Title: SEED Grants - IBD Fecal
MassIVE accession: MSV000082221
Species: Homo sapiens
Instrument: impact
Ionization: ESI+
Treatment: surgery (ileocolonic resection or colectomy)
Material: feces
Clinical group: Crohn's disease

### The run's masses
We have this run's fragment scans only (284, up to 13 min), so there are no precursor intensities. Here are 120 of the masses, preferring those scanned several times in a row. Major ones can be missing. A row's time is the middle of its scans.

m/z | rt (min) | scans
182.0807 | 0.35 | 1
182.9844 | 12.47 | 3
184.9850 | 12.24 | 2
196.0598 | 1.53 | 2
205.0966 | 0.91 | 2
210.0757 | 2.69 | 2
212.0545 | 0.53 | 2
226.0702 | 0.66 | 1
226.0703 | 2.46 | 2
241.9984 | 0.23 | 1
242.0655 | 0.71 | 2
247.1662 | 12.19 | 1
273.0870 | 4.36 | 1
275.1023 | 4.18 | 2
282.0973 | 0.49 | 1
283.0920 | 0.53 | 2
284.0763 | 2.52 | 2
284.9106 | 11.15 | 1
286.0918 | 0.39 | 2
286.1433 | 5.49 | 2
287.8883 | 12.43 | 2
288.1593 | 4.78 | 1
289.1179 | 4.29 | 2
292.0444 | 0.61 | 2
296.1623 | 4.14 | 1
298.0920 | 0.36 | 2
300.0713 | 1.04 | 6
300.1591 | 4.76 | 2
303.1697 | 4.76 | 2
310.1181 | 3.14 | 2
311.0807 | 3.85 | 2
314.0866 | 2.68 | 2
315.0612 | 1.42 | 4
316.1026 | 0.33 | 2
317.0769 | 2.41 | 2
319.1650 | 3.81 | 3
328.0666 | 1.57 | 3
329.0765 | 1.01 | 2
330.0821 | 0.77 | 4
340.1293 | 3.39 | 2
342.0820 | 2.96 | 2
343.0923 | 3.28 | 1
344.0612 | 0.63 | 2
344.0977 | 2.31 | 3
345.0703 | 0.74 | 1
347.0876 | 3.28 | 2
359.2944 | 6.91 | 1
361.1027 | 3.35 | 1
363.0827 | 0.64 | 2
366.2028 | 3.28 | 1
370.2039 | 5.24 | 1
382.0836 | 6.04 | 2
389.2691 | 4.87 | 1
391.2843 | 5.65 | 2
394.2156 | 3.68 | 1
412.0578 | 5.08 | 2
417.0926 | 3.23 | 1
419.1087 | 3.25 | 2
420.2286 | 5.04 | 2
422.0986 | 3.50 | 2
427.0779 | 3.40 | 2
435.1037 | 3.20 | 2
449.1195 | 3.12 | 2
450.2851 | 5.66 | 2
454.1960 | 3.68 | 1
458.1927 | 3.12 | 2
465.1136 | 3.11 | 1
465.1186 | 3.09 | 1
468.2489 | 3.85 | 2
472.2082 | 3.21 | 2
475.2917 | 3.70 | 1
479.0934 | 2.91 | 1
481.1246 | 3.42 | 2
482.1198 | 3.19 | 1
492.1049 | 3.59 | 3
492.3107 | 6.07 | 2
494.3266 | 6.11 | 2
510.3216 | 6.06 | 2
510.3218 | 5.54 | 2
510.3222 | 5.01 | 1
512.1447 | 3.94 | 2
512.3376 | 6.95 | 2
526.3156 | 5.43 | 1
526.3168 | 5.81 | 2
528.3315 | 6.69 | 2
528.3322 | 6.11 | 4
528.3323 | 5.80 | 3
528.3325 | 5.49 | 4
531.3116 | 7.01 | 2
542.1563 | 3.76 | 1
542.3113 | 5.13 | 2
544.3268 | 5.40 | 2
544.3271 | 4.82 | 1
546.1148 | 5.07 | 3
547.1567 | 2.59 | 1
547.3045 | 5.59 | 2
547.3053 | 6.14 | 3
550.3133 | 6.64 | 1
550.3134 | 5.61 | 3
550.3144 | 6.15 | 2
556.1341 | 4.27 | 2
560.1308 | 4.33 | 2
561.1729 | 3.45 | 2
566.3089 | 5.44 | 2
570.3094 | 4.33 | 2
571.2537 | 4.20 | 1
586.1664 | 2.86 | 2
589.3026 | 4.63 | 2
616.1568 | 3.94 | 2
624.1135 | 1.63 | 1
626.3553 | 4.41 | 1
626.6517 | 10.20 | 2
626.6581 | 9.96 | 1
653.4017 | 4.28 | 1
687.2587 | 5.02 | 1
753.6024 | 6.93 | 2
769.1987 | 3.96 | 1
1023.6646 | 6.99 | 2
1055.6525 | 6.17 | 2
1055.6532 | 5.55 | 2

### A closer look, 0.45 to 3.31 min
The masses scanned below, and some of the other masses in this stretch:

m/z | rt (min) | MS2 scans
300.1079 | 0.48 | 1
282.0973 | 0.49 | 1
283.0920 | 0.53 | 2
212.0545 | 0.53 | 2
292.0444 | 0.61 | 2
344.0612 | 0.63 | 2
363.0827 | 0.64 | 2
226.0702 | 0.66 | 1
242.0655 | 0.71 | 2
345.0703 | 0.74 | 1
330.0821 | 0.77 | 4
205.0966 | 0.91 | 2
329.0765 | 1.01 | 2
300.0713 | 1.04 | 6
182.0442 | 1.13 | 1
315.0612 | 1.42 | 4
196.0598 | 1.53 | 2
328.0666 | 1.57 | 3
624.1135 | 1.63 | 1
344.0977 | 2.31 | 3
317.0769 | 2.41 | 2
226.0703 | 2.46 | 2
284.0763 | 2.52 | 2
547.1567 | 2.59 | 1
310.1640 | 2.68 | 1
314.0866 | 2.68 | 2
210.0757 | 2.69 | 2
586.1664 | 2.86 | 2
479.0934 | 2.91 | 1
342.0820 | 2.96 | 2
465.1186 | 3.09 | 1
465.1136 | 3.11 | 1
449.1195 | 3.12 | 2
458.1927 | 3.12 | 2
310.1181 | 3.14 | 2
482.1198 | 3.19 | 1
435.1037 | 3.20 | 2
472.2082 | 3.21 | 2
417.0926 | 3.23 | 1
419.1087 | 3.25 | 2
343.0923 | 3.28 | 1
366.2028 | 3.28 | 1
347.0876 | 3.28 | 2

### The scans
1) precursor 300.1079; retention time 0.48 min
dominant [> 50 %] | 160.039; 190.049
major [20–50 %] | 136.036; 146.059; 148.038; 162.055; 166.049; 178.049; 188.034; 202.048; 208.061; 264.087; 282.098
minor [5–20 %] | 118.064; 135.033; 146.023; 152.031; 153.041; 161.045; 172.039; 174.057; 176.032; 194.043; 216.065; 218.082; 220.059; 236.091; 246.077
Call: C13H18NO7+; most likely C13H17NO7 as [M+H]+. No structure assigned.
Peak formulas, by exact mass:
- 264.087 C13H14NO5+ (loss of 2 H2O)
- 236.091 C12H14NO4+ (loss of CH2O2 + H2O)
- 220.059 C11H10NO4+
- 216.065 C12H10NO3+
- 208.061 C10H10NO4+ (loss of C3H8O3)
- 202.048 C11H8NO3+
- 194.043 C9H8NO4+
- 190.049 C10H8NO3+
- 188.034 C10H6NO3+
- 178.049 C9H8NO3+
- 172.039 C10H6NO2+
- 166.049 C8H8NO3+
- 162.055 C9H8NO2+
- 160.039 C9H6NO2+
- 153.041 C7H7NO3+•
- 148.038 C8H6NO2+
- 146.059 C9H8NO+
- 118.064 C8H8N+

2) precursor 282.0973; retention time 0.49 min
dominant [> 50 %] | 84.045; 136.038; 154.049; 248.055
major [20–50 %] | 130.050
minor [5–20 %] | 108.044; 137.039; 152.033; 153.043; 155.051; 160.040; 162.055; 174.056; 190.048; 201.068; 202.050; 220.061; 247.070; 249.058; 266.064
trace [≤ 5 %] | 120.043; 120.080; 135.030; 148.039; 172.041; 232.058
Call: Appears at about the same time as scan 1, and together they fit one molecule, C13H17NO7, as [M+H]+ there and [M+H-H2O]+ here. The ion is then C13H16NO6+.
Peak formulas, by exact mass:
- 266.064 C12H12NO6+ (loss of CH4)
- 248.055 C12H10NO5+
- 202.050 C11H8NO3+
- 162.055 C9H8NO2+
- 154.049 C7H8NO3+
- 152.033 C7H6NO3+
- 148.039 C8H6NO2+
- 136.038 C7H6NO2+
- 130.050 C5H8NO3+
- 120.080 C8H10N+
- 108.044 C6H6NO+
- 84.045 C4H6NO+

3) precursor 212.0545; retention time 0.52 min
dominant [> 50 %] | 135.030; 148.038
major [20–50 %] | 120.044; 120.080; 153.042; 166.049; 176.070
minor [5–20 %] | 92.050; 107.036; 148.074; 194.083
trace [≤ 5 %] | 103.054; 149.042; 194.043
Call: C9H10NO5+; most likely C9H9NO5 as [M+H]+. No structure assigned.
Peak formulas, by exact mass:
- 194.043 C9H8NO4+ (loss of H2O)
- 166.049 C8H8NO3+ (loss of CH2O2)
- 153.042 C7H7NO3+•
- 148.038 C8H6NO2+ (loss of CH2O2 + H2O)
- 120.044 C7H6NO+ (loss of C2H4O4)
- 103.054 C8H7+
- 92.050 C6H6N+
Chance of each structure for C9H9NO5 [M+H]+:
- 0.11 O=C(O)CNc1c(O)cccc1C(=O)O (in silico)
- 0.06 3-(carboxymethylamino)-2-hydroxybenzoic acid, O=C(O)CNc1cccc(C(=O)O)c1O
- 0.05 5-(carboxymethylamino)-2-hydroxybenzoic acid, O=C(O)CNc1ccc(O)c(C(=O)O)c1
- 0.78 not listed

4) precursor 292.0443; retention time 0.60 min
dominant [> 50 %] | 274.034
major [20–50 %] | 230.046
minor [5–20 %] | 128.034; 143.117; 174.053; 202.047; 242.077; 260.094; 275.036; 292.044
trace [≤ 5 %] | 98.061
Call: Ranked ion formulas (unconfirmed): C13H10NO7+, score 0.89. The first would be C13H9NO7 as [M+H]+. Assuming C13H10NO7+: assigned product ions: 274.034 C13H8NO6+, 128.034 C5H6NO3+. Mass differences fit H2O to 274.034.

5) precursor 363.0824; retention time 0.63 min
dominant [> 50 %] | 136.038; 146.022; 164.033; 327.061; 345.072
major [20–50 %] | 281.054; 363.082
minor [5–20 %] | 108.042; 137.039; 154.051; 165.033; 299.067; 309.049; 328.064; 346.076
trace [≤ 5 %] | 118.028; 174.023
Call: Tentative composition C16H15N2O8+.
Peak formulas, by exact mass:
- 363.082 C16H15N2O8+ precursor
- 327.061 C16H11N2O6+ (loss of 2 H2O)
- 309.049 C16H9N2O5+ (loss of 3 H2O)
- 281.054 C15H9N2O4+
- 174.023 C2H8NO8+
- 164.033 C8H6NO3+
- 136.038 C7H6NO2+
- 118.028 C7H4NO+

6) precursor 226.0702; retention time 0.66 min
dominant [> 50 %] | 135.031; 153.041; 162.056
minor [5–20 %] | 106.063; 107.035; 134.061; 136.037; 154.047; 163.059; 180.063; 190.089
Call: Tentative composition C10H12NO5+. This ion alone may not settle the call.
Peak formulas, by exact mass:
- 153.041 C7H7NO3+•
- 135.031 C7H5NO2+•

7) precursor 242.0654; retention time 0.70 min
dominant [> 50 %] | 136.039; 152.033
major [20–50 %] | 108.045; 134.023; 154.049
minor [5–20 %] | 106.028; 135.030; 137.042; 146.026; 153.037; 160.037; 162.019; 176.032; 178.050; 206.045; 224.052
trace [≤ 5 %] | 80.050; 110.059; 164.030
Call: C10H12NO6+; most likely C10H11NO6 as [M+H]+. No structure assigned. Likely class: Benzene and substituted derivatives.
Peak formulas, by exact mass:
- 178.050 C9H8NO3+ (loss of CH2O2 + H2O)
- 154.049 C7H8NO3+ (loss of C3H4O3)
- 152.033 C7H6NO3+ (loss of C3H6O3)
- 136.039 C7H6NO2+
- 134.023 C7H4NO2+
- 110.059 C6H8NO+
- 106.028 C6H4NO+
- 80.050 C5H6N+
Chance of each structure for C10H11NO6 [M+H]+:
- 0.17 O=C(O)c1cc(NC(=O)C(O)CO)ccc1O (in silico)
- 0.83 not listed

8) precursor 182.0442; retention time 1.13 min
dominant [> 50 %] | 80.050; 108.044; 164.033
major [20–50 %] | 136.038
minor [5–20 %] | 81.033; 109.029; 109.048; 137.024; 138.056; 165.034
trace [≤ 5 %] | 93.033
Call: Composition C8H8NO4+; not identified further.
Peak formulas, by exact mass:
- 164.033 C8H6NO3+ (loss of H2O)
- 136.038 C7H6NO2+ (loss of CH2O2)
- 109.029 C6H5O2+ (loss of C2H3NO2)
- 108.044 C6H6NO+ (loss of C2H2O3)
- 93.033 C6H5O+ (loss of C2H3NO3)
- 81.033 C5H5O+
- 80.050 C5H6N+

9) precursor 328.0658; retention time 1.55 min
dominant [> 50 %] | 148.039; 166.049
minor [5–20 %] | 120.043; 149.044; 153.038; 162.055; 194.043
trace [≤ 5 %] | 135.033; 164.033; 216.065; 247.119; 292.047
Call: Composition C13H14NO9+; not identified further.
Peak formulas, by exact mass:
- 216.065 C12H10NO3+
- 194.043 C9H8NO4+
- 166.049 C8H8NO3+
- 164.033 C8H6NO3+
- 162.055 C9H8NO2+
- 148.039 C8H6NO2+
- 120.043 C7H6NO+

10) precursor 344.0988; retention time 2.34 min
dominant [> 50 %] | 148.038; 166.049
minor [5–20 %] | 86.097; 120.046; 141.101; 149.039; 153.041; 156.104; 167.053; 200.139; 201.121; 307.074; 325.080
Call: C14H18NO9+; most likely C14H17NO9 as [M+H]+. No structure assigned.
Peak formulas, by exact mass:
- 166.049 C8H8NO3+
- 148.038 C8H6NO2+

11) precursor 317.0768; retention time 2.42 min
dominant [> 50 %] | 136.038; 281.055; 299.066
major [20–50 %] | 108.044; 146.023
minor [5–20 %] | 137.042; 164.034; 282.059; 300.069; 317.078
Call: C15H13N2O6+; most likely C15H12N2O6 as [M+H]+. No structure assigned. Likely class: Benzene and substituted derivatives.
Peak formulas, by exact mass:
- 317.078 C15H13N2O6+ precursor
- 299.066 C15H11N2O5+ (loss of H2O)
- 281.055 C15H9N2O4+ (loss of 2 H2O)
- 164.034 C8H6NO3+
- 136.038 C7H6NO2+
- 108.044 C6H6NO+

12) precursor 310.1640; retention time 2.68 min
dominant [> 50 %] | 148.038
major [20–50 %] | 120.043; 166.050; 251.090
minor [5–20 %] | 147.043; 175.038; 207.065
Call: Composition C16H24NO5+; not identified further.
Peak formulas, by exact mass:
- 251.090 C13H15O5+ (loss of C3H9N)
- 166.050 C8H8NO3+
- 148.038 C8H6NO2+
- 147.043 C9H7O2+
- 120.043 C7H6NO+

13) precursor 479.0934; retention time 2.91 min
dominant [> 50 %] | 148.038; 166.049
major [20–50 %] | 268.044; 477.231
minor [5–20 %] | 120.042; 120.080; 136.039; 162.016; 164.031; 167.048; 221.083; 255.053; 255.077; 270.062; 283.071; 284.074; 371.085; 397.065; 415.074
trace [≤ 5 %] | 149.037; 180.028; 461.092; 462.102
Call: Ranked ion formulas (unconfirmed): C20H19N2O12+, score 0.52. Assuming C20H19N2O12+: fragments: 415.074 C19H15N2O9+, 397.065 C19H13N2O8+, 371.085 C18H15N2O7+, 283.071 C15H11N2O4+, 268.044 C11H10NO7+, 180.028 C8H6NO4+, 167.048 C12H7O+, 166.049 C8H8NO3+, 148.038 C8H6NO2+, 136.039 C7H6NO2+, 120.080 C8H10N+. Mass differences fit CH2O2 + H2O to 415.074.

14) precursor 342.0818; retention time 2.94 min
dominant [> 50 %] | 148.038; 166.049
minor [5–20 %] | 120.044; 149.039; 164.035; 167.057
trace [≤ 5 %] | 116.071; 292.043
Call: C14H16NO9+; most likely C14H15NO9 as [M+H]+. No structure assigned.
Peak formulas, by exact mass:
- 292.043 C13H10NO7+
- 166.049 C8H8NO3+
- 148.038 C8H6NO2+
- 120.044 C7H6NO+
- 116.071 C5H10NO2+
Chance of each structure for C14H15NO9 [M+H]+:
- 0.46 2-Hydroxy-1,4-benzoxazin-3-one glucuronide, O=C(O)C1OC(OC2Oc3ccccc3N=C2O)C(O)C(O)C1O
- 0.54 not listed

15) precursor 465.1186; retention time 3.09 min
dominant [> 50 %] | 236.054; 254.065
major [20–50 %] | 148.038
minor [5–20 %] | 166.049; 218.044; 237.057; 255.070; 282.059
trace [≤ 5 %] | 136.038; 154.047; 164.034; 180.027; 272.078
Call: No annotation.

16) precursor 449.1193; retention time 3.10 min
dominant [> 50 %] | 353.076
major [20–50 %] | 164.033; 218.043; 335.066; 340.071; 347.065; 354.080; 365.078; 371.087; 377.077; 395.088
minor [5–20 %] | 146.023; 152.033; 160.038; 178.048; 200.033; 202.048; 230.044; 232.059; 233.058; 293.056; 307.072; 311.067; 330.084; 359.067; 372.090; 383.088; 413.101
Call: Reads as metal adduct ion.

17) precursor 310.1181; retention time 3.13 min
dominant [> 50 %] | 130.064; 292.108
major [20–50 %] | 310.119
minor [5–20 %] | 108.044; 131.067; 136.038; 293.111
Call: C17H16N3O3+; most likely C17H15N3O3 as [M+H]+. No structure assigned.
Peak formulas, by exact mass:
- 310.119 C17H16N3O3+ precursor
- 292.108 C17H14N3O2+ (loss of H2O)
- 136.038 C7H6NO2+
- 130.064 C9H8N+
- 108.044 C6H6NO+

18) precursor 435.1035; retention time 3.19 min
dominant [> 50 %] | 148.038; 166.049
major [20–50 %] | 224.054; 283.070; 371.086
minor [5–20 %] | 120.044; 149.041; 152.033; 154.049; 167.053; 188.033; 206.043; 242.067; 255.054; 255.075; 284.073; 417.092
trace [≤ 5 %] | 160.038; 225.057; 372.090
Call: C19H19N2O10+; most likely C19H18N2O10 as [M+H]+. No structure assigned.
Peak formulas, by exact mass:
- 417.092 C19H17N2O9+ (loss of H2O)
- 371.086 C18H15N2O7+ (loss of CH2O2 + H2O)
- 283.070 C15H11N2O4+
- 255.075 C14H11N2O3+
- 224.054 C10H10NO5+
- 206.043 C10H8NO4+
- 188.033 C10H6NO3+
- 166.049 C8H8NO3+
- 160.038 C9H6NO2+
- 154.049 C7H8NO3+
- 152.033 C7H6NO3+
- 148.038 C8H6NO2+
- 120.044 C7H6NO+

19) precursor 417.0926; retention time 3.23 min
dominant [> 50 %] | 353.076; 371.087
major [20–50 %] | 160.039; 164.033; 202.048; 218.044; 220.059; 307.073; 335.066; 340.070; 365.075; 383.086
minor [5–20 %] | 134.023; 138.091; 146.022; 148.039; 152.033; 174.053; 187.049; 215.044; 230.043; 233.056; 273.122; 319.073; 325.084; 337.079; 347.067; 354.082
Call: Tentative composition C19H17N2O9+. This ion alone may not settle the call.
Peak formulas, by exact mass:
- 371.087 C18H15N2O7+ (loss of CH2O2)
- 353.076 C18H13N2O6+ (loss of CH2O2 + H2O)
- 337.079 C18H13N2O5+ (loss of CH4O4)
- 335.066 C18H11N2O5+
- 220.059 C11H10NO4+
- 218.044 C11H8NO4+
- 215.044 C11H7N2O3+
- 202.048 C11H8NO3+
- 187.049 C10H7N2O2+
- 164.033 C8H6NO3+
- 160.039 C9H6NO2+
- 152.033 C7H6NO3+
- 148.039 C8H6NO2+
- 134.023 C7H4NO2+

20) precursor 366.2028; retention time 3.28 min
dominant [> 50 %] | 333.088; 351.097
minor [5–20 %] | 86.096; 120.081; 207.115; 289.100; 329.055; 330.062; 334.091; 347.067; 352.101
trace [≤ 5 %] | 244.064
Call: Tentative composition C18H28N3O5+. This spectrum alone may not be enough to confirm it. Much of the strong signal is not assigned to this ion.

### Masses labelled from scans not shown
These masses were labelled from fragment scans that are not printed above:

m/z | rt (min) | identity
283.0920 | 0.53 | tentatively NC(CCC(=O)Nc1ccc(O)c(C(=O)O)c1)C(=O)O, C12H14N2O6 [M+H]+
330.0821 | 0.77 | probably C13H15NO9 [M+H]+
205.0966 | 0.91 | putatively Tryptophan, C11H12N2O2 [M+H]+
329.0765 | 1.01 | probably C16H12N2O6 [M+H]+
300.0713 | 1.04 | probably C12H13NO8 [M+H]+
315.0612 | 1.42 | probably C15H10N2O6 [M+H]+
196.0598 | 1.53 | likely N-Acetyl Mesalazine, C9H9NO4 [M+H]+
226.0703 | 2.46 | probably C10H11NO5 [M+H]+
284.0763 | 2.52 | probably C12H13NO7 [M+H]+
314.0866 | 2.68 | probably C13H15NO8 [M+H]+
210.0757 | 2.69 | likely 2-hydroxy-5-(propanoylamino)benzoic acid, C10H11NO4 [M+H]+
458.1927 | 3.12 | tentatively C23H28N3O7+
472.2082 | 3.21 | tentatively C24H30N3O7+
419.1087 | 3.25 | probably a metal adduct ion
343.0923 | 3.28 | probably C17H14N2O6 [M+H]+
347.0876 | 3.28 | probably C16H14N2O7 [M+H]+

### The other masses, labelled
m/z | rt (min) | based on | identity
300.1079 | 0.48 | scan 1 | probably C13H17NO7 [M+H]+
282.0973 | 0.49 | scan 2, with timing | probably [M+H-H2O]+ of the molecule that gives 300.1079 (C13H17NO7)
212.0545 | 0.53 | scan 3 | probably C9H9NO5 [M+H]+
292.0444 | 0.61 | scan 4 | unknown
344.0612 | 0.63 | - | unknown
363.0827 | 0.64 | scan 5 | tentatively C16H15N2O8+
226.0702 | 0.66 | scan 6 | tentatively C10H12NO5+
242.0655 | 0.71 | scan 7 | probably C10H11NO6 [M+H]+
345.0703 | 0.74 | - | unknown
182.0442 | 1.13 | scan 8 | C8H8NO4+
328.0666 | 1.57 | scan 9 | C13H14NO9+
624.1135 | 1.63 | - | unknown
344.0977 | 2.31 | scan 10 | probably C14H17NO9 [M+H]+
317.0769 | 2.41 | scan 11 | probably C15H12N2O6 [M+H]+
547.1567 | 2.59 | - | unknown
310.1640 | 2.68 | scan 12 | C16H24NO5+
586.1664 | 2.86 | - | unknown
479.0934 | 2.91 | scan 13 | unknown
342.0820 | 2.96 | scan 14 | probably C14H15NO9 [M+H]+
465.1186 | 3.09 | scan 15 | unknown
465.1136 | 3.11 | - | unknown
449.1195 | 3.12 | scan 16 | probably a metal adduct ion
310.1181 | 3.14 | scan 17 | probably C17H15N3O3 [M+H]+
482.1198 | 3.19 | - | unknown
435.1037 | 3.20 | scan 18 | probably C19H18N2O10 [M+H]+
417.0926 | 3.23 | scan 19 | tentatively C19H17N2O9+
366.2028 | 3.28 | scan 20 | tentatively C18H28N3O5+ (the spectrum may be mixed)

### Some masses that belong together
- At 0.48 min, 2 masses probably come from one molecule, C13H17NO7: 300.1079 [M+H]+ and 282.0973 [M+H-H2O]+.